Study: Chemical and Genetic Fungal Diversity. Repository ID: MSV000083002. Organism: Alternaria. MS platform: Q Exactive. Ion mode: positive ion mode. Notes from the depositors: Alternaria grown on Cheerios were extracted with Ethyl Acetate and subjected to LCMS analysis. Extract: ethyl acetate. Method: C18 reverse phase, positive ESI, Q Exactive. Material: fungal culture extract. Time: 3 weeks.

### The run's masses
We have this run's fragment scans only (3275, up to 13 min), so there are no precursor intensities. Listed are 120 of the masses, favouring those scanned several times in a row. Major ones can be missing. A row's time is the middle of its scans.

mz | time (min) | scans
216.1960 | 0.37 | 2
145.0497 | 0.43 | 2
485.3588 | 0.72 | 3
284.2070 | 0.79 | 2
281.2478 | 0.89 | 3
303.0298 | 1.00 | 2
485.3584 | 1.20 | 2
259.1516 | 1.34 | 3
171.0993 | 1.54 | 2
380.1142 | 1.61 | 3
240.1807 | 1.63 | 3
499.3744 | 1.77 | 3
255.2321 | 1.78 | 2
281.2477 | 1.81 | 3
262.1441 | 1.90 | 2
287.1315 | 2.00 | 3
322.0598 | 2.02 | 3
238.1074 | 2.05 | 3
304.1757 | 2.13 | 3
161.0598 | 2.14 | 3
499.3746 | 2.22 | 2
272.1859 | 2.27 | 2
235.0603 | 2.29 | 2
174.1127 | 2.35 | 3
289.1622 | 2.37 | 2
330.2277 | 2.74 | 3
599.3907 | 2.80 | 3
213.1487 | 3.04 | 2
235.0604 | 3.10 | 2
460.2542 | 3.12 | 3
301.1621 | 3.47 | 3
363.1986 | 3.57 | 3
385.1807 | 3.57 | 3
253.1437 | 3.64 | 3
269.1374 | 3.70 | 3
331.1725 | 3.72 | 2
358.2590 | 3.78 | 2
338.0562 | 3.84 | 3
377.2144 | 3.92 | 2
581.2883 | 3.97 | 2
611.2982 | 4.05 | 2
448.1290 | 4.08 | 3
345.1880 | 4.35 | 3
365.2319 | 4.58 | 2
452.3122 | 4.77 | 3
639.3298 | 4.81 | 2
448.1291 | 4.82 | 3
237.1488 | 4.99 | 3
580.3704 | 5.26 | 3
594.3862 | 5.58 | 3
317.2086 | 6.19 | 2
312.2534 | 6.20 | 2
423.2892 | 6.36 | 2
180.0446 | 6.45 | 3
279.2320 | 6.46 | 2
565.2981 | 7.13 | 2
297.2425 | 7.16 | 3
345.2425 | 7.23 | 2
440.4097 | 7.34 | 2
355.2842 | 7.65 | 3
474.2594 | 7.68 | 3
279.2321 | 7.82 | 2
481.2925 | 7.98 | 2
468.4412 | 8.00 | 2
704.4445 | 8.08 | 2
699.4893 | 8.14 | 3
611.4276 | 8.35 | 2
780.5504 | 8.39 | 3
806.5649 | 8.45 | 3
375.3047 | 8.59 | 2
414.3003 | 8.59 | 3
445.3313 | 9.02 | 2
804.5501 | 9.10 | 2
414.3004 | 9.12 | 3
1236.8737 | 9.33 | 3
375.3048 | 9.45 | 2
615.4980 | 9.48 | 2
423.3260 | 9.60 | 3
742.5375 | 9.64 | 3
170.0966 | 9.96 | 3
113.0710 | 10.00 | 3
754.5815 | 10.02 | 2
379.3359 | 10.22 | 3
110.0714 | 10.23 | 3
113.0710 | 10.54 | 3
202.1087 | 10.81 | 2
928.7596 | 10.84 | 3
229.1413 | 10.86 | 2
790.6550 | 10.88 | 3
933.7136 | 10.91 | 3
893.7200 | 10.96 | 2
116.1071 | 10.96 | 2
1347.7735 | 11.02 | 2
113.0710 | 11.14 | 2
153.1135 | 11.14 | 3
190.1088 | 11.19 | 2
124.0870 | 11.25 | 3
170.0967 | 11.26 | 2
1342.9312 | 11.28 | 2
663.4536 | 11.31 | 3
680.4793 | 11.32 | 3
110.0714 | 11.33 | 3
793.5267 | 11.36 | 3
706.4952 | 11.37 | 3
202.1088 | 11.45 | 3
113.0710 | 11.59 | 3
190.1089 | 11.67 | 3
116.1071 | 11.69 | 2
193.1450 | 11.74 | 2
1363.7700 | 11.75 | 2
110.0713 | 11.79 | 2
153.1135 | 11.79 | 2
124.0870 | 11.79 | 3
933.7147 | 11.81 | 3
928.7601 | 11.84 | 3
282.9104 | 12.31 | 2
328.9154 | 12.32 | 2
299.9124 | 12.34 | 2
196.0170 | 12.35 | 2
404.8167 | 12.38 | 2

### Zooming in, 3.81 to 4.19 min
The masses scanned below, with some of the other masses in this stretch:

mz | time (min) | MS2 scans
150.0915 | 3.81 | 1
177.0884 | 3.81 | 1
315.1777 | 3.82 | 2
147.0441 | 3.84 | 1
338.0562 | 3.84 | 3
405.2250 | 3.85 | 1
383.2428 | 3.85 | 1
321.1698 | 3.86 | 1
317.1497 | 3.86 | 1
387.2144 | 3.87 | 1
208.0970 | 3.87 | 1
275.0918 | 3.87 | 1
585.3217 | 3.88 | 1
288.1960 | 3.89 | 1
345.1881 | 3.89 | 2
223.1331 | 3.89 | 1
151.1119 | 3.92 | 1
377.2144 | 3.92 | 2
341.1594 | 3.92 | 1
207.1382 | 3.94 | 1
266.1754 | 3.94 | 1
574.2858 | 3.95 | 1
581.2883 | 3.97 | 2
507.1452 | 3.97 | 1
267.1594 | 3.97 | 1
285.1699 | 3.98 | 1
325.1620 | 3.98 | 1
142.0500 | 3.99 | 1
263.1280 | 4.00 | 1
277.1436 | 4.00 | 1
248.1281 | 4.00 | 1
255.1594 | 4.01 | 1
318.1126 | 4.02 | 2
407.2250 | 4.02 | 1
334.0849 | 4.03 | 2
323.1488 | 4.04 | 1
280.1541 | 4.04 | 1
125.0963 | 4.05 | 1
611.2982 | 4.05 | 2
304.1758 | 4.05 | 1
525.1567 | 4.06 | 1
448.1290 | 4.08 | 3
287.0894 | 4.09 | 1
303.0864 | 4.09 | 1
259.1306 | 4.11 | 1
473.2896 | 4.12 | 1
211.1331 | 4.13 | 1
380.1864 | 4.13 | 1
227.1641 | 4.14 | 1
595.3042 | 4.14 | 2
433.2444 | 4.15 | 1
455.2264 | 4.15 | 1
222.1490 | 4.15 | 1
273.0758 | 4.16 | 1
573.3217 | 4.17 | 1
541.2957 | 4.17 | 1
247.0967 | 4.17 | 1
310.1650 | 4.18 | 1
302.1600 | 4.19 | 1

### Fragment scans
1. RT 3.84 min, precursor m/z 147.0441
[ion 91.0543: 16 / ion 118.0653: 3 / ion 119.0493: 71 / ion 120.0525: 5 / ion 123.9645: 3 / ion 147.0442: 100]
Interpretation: Fragment formulas: 119.0493 C8H7O+, 91.0543 C7H7+. Ion formula C9H7O2+; adduct and structure open.

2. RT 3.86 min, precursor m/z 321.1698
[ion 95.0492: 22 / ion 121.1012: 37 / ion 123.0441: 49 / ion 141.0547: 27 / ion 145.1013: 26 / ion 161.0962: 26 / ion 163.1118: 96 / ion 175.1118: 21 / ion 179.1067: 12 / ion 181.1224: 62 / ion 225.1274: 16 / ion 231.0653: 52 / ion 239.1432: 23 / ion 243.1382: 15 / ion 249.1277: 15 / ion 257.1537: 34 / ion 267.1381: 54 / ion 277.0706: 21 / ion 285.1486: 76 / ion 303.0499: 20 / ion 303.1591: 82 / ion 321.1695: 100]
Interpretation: Fragments: 303.1591 C18H23O4+, 285.1486 C18H21O3+, 267.1381 C18H19O2+, 181.1224 C11H17O2+, 163.1118 C11H15O+, 123.0441 C7H7O2+. Likely formula C18H24O5 ([M+H]+, ion C18H25O5+).
Chance of each structure for C18H24O5 [M+H]+:
- CC12CCC3C(CCC4(O)C(O)C(=O)C=CC34O)C1CCC2=O (0.04)
- Tricycloalternarene L, CC(CCC(=O)O)C1=CCC2(C)OC3=C(CC12)C(=O)CCC3O (0.03)
- Tricycloalternarene a, CC(CCC(=O)O)C1=CCC2(C)OC3=C(CC12)C(=O)C(O)CC3 (0.03)
- not listed (0.90)

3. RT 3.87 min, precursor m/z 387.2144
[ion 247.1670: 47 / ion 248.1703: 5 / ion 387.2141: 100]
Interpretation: Likely formula C21H32O5 ([M+Na]+, ion C21H32NaO5+).
Chance of each structure for C21H32O5 [M+Na]+:
- Talarolutin B, CC1CC(=O)C2=C(O1)OC1(C)CCC3C(C)(C)C(O)CC(O)C3(C)C1C2 (0.22)
- Tricycloalternarene 6a, CC(CCC(O)C(C)(C)O)C1=CCC2(C)OC3=C(CC12)C(=O)CCC3O (0.11)
- Tricycloalternarene E, CC(CO)CCCC(C)C1=CCC2(C)OC3=C(CC12O)C(=O)C(O)CC3 (0.11)
- Tricycloalternarene 6b, CC(CCC(O)C(C)(C)O)C1=CCC2(C)OC3=C(CC12)C(=O)C(O)CC3 (0.08)
- not listed (0.48)

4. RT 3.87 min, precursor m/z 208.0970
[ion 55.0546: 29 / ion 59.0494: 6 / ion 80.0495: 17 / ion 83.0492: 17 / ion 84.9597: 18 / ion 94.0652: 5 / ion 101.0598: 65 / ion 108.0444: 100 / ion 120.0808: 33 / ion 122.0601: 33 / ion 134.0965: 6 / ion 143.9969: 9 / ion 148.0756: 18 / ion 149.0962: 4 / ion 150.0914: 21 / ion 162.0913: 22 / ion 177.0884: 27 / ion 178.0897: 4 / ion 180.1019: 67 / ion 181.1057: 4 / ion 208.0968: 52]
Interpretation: Assigned product ions: 180.1019 C10H14NO2+, 108.0444 C6H6NO+, 101.0598 C5H9O2+. Ion formula C11H14NO3+; adduct and structure open.
Chance of each structure:
- 5-[2-formyl-5-(hydroxymethyl)pyrrol-1-yl]pentanoic acid, O=Cc1ccc(CO)n1CCCCC(=O)O as [M+H-H2O]+ (in silico) (0.06)
- CC(C)C1C(=O)OCc2ccc(C=O)n21 as [M+H]+ (0.06)
- CC(CC(=O)O)Cn1c(C=O)ccc1CO as [M+H-H2O]+ (in silico) (0.03)
- not listed (0.85)

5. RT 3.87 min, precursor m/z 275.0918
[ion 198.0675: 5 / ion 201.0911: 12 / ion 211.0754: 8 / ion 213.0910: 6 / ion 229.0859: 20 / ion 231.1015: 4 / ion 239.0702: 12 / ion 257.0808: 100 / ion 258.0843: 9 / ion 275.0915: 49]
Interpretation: Peaks explained: 257.0808 C15H13O4+, 229.0859 C14H13O3+. Ion formula C15H15O5+; adduct and structure open. Likely class: Benzopyrans.

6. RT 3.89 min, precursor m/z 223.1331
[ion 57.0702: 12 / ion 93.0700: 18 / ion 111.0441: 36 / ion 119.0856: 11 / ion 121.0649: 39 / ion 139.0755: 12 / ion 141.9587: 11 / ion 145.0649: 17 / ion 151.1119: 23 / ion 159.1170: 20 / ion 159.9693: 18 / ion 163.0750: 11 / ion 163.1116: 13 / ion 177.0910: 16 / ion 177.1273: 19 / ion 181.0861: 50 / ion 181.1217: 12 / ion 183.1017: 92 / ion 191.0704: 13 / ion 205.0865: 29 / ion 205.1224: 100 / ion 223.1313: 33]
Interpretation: Assigned ions: 205.1224 C13H17O2+, 183.1017 C10H15O3+. Ion formula C13H19O3+; adduct and structure open.

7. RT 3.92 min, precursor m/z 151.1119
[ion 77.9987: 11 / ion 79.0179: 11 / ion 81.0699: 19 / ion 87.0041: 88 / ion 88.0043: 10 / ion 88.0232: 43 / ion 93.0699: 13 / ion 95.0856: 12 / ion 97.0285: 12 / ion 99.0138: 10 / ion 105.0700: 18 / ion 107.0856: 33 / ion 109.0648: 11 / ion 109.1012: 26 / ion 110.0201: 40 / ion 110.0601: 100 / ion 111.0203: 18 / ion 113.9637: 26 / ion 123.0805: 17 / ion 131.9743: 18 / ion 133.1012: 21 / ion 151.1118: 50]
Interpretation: Mass differences fit H2O to 133.1012, C2H4 to 123.0805, C2H2O to 109.1012, C2H6O to 105.0700. Fragment formulas: 133.1012 C10H13+, 109.1012 C8H13+, 107.0856 C8H11+. Ion formula C10H15O+; adduct and structure open. Much of the strong signal is not assigned to this ion.

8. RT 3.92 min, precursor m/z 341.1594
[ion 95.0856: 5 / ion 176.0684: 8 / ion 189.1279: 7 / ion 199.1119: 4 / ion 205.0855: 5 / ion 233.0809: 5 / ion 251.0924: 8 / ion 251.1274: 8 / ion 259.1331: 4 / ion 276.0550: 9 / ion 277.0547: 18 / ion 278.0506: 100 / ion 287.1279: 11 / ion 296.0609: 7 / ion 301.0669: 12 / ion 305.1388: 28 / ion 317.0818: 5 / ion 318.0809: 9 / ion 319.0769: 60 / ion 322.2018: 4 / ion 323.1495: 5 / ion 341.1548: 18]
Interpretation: Mass differences fit 2 H2O to 305.1388, 3 H2O to 287.1279. Peaks explained: 305.1388 C17H21O5+, 287.1279 C17H19O4+. Best ion formula, uncertain: C17H25O7+. Much of the strong signal is not assigned to this ion.

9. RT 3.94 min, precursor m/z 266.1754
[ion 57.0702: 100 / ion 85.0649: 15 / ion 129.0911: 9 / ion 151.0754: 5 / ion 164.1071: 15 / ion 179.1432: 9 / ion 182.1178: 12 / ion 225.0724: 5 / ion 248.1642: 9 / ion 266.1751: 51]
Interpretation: Assigned product ions: 248.1642 C15H22NO2+, 182.1178 C10H16NO2+, 179.1432 C12H19O+, 164.1071 C10H14NO+, 85.0649 C5H9O+, 57.0702 C4H9+. Ion formula C15H24NO3+; adduct and structure open.

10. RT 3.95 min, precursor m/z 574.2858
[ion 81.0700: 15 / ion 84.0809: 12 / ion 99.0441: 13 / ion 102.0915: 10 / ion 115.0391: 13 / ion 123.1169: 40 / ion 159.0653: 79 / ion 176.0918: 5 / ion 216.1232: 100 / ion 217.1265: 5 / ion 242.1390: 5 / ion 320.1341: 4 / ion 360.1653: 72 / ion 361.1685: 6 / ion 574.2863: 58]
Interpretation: Fragments: 360.1653 C16H26NO8+, 216.1232 C10H18NO4+, 159.0653 C7H11O4+, 123.1169 C9H15+, 115.0391 C5H7O3+, 81.0700 C6H9+. Best ion formula, uncertain: C27H44NO12+.

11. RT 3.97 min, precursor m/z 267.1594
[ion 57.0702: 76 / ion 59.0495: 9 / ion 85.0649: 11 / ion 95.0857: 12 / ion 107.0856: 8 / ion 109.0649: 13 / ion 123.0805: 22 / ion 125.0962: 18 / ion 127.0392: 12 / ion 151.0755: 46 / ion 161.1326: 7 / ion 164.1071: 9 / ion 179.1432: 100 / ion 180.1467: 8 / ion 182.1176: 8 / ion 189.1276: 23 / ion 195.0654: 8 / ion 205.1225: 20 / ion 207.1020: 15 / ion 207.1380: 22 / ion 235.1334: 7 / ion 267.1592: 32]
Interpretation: Peaks explained: 179.1432 C12H19O+, 151.0755 C9H11O2+, 57.0702 C4H9+. Ion formula C15H23O4+; adduct and structure open.

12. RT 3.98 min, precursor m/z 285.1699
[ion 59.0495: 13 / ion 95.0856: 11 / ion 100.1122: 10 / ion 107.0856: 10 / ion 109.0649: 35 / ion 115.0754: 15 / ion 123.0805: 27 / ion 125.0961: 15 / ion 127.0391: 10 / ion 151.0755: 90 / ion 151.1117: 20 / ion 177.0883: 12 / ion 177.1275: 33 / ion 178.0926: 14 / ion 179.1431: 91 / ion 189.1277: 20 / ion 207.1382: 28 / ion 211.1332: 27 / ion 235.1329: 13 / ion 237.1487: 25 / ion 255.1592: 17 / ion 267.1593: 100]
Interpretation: Fragments: 267.1593 C15H23O4+, 207.1382 C13H19O2+, 179.1431 C12H19O+, 177.1275 C12H17O+, 151.0755 C9H11O2+, 109.0649 C7H9O+. Ion formula C15H25O5+; adduct and structure open.

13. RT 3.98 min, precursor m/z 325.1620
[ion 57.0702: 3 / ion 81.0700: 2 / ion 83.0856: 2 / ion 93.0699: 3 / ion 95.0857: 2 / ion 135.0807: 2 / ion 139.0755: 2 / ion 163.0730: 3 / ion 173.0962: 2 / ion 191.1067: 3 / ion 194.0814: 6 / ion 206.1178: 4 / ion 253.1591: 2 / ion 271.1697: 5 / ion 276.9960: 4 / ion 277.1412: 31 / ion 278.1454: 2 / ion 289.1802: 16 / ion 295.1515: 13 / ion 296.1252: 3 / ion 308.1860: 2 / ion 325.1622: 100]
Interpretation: Assigned product ions: 295.1515 C14H24NaO5+, 277.1412 C14H22NaO4+. Likely formula C15H26O6 ([M+Na]+, ion C15H26NaO6+).

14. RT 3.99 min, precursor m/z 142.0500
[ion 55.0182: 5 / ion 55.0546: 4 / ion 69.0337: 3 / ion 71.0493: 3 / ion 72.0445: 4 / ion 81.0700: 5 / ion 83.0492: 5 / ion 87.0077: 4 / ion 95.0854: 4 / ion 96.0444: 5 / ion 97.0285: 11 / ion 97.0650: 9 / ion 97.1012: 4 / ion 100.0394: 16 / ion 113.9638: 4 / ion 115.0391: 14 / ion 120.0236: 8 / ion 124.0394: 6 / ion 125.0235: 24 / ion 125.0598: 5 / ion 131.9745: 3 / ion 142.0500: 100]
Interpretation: Assigned product ions: 125.0235 C6H5O3+, 115.0391 C5H7O3+, 100.0394 C4H6NO2+. Ion formula C6H8NO3+; adduct and structure open.

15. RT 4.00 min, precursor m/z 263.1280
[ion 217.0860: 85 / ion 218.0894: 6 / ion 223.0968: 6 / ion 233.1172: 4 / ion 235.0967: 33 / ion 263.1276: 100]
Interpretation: Fragment formulas: 235.0967 C13H15O4+, 217.0860 C13H13O3+. Best ion formula, uncertain: C15H19O4+.

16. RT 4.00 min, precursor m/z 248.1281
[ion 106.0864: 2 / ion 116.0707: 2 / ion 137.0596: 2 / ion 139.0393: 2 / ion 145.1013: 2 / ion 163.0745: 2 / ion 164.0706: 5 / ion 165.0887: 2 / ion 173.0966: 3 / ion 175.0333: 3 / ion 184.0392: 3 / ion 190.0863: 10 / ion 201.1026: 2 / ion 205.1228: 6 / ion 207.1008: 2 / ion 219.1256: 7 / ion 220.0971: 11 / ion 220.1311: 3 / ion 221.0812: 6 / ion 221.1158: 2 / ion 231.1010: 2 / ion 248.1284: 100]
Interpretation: Assigned product ions: 220.0971 C12H14NO3+, 205.1228 C13H17O2+, 190.0863 C11H12NO2+. Ion formula C14H18NO3+; adduct and structure open.

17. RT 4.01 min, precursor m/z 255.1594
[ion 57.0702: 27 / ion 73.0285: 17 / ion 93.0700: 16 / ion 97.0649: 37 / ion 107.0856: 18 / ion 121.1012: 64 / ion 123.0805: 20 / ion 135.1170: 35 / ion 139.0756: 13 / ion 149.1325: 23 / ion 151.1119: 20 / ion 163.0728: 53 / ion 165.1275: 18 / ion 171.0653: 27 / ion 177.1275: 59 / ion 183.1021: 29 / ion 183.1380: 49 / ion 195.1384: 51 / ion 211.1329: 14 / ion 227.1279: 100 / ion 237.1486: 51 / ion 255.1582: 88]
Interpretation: Assigned product ions: 237.1486 C14H21O3+, 227.1279 C12H19O4+, 195.1384 C12H19O2+, 183.1380 C11H19O2+, 177.1275 C12H17O+, 121.1012 C9H13+. Ion formula C14H23O4+; adduct and structure open.

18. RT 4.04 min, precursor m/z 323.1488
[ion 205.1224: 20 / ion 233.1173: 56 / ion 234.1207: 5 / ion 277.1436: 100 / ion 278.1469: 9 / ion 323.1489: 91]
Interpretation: Assigned ions: 277.1436 C16H21O4+, 233.1173 C14H17O3+, 205.1224 C13H17O2+. Best ion formula, uncertain: C17H23O6+.
Chance of each structure for C17H22O6 [M+H]+:
- COc1ccc(C2(C(=O)O)CCC3(CC2)OCCO3)cc1OC (0.20)
- not listed (0.80)

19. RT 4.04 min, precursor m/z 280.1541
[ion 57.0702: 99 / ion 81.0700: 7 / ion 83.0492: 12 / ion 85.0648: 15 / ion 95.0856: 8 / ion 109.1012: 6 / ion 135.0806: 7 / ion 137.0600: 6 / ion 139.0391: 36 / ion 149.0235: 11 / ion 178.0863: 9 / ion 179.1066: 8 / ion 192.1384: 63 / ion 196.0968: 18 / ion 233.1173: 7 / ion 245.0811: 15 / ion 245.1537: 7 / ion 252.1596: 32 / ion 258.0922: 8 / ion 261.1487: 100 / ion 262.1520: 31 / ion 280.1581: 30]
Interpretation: Mass differences fit CO to 252.1596. Assigned product ions: 252.1596 C14H22NO3+, 192.1384 C12H18NO+, 139.0391 C7H7O3+, 57.0702 C4H9+. Best ion formula, uncertain: C15H22NO4+.

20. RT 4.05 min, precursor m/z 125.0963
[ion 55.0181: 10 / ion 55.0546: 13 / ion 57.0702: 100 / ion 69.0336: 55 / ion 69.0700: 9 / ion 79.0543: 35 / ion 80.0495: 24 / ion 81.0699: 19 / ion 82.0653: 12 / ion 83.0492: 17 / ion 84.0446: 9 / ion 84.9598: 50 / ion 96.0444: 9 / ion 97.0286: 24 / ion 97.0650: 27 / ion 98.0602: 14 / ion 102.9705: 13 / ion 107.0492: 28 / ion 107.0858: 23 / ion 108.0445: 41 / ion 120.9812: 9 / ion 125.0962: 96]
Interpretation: Fragments: 97.0650 C6H9O+, 79.0543 C6H7+, 69.0336 C4H5O+, 57.0702 C4H9+. Ion formula C8H13O+; adduct and structure open. May be an in-source fragment.

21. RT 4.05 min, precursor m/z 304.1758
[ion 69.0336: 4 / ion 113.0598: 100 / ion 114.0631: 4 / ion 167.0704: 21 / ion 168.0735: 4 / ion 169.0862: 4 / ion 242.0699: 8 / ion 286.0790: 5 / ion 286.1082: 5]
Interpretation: Fragments: 169.0862 C9H13O3+, 167.0704 C9H11O3+, 113.0598 C6H9O2+, 69.0336 C4H5O+. Ion formula C14H26NO6+; adduct and structure open. Likely class: Carboxylic acids and derivatives.

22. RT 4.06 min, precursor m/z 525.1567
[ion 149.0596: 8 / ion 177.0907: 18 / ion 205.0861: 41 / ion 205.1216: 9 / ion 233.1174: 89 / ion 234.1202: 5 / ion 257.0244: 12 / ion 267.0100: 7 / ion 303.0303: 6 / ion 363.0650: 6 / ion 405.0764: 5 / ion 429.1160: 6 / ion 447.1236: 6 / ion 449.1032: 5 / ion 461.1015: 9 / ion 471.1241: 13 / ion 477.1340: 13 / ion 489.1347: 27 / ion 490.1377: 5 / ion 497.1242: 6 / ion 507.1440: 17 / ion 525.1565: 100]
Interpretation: Fragments: 507.1440 C23H21FN8O3P+, 497.1242 C21H19FN8O4P+. Ion C23H23FN8O4P+; neutral C23H22FN8O4P, RDBE 17; structure open.

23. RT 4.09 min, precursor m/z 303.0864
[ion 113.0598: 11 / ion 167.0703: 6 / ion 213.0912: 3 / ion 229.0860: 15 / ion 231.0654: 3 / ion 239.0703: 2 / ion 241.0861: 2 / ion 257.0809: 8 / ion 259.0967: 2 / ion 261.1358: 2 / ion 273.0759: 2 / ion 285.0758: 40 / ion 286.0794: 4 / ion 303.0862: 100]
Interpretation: Peaks explained: 285.0758 C16H13O5+, 257.0809 C15H13O4+, 229.0860 C14H13O3+, 113.0598 C6H9O2+. Likely formula C16H14O6 ([M+H]+, ion C16H15O6+).

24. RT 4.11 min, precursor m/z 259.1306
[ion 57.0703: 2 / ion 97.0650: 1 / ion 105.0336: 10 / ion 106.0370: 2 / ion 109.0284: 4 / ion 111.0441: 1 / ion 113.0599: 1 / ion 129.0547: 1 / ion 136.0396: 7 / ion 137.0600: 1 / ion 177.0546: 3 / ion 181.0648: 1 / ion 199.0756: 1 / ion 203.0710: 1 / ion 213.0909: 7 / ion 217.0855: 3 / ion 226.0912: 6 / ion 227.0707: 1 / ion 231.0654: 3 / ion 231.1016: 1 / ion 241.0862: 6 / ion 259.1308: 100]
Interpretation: Ion formula C14H20NaO3+; adduct and structure open. Another ion of the same compound would help confirm this.

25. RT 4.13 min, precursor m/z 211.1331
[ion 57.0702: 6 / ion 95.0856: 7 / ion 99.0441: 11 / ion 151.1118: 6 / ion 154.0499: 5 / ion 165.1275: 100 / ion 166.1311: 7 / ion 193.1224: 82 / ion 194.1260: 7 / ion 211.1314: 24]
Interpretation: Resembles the [M+H]+ spectrum of Phloroglucinol (Oc1cc(O)cc(O)c1, m/z 127.0390); the precursor differs by +C6H12. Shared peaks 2, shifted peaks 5. So [M+H]+ of C12H18O3. Treat the relationship as a lead only.

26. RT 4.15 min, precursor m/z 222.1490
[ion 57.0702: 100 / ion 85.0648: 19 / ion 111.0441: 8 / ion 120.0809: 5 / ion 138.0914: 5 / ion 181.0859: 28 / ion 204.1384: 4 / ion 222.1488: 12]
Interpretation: Assigned ions: 204.1384 C13H18NO+, 111.0441 C6H7O2+, 85.0648 C5H9O+, 57.0702 C4H9+. Ion formula C13H20NO2+; adduct and structure open.

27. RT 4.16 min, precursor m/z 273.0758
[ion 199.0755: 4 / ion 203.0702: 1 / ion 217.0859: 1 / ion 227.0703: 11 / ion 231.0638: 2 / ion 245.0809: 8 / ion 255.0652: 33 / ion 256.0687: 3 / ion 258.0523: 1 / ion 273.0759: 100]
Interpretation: Assigned product ions: 255.0652 C15H11O4+, 245.0809 C14H13O4+, 227.0703 C14H11O3+. Ion formula C15H13O5+; adduct and structure open.

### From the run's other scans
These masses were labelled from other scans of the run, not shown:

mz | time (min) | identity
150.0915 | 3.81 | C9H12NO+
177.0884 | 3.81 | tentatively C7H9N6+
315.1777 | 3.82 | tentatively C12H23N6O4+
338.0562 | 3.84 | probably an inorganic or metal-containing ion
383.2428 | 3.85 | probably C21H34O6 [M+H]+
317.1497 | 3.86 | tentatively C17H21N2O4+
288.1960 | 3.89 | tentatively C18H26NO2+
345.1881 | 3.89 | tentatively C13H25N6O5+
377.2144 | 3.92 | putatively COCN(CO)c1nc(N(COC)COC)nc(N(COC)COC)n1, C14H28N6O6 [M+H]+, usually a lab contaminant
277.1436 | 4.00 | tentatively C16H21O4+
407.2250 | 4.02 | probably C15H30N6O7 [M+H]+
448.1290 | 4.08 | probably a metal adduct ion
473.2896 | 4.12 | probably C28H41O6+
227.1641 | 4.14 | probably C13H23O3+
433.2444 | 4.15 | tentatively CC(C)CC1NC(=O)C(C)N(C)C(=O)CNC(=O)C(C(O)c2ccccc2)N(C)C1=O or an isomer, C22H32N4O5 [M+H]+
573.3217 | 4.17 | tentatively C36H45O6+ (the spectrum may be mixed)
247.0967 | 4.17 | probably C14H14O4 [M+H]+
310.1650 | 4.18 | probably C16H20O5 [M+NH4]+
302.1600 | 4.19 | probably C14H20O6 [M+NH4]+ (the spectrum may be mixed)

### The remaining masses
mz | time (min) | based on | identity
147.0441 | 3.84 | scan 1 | C9H7O2+
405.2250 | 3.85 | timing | probably [M+Na]+ of the molecule that gives 383.2428 (C21H34O6)
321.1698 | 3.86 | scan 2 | probably C18H24O5 [M+H]+
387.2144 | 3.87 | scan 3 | probably C21H32O5 [M+Na]+
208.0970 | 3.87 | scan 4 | C11H14NO3+
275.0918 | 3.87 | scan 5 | C15H15O5+
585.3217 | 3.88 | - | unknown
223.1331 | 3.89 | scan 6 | C13H19O3+
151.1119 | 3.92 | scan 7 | probably C10H15O+ (the spectrum may be mixed)
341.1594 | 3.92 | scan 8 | tentatively C17H25O7+ (the spectrum may be mixed)
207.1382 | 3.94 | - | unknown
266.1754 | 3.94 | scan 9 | C15H24NO3+
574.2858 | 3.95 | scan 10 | tentatively C27H44NO12+
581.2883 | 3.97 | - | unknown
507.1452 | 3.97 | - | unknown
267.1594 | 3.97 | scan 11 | C15H23O4+
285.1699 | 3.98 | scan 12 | C15H25O5+
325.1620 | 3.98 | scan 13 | probably C15H26O6 [M+Na]+
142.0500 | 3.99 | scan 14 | C6H8NO3+
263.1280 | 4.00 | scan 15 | tentatively C15H19O4+
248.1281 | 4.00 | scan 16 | C14H18NO3+
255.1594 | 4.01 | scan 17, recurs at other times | C14H23O4+ (perhaps background, or a peak's tail)
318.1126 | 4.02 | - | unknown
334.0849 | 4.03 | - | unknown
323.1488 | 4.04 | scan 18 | tentatively C17H23O6+
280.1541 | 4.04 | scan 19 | tentatively C15H22NO4+
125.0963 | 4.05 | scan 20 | C8H13O+
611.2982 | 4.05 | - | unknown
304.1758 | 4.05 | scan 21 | C14H26NO6+
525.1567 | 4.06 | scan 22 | C23H23FN8O4P+
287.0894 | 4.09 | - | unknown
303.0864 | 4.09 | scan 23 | probably C16H14O6 [M+H]+
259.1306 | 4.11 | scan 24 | probably C14H20NaO3+
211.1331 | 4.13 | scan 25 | probably C12H18O3 [M+H]+
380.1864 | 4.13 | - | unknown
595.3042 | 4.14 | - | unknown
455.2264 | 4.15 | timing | probably [M+Na]+ of the molecule that gives 433.2444 (C22H32N4O5)
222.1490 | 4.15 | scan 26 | C13H20NO2+
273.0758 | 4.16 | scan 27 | C15H13O5+
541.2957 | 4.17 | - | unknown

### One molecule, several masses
- At 3.85 min, 2 masses probably come from one molecule, C21H34O6: 383.2428 [M+H]+ and 405.2250 [M+Na]+.
- At 4.15 min, 2 masses probably come from one molecule, tentatively CC(C)CC1NC(=O)C(C)N(C)C(=O)CNC(=O)C(C(O)c2ccccc2)N(C)C1=O or an isomer (C22H32N4O5): 433.2444 [M+H]+ and 455.2264 [M+Na]+.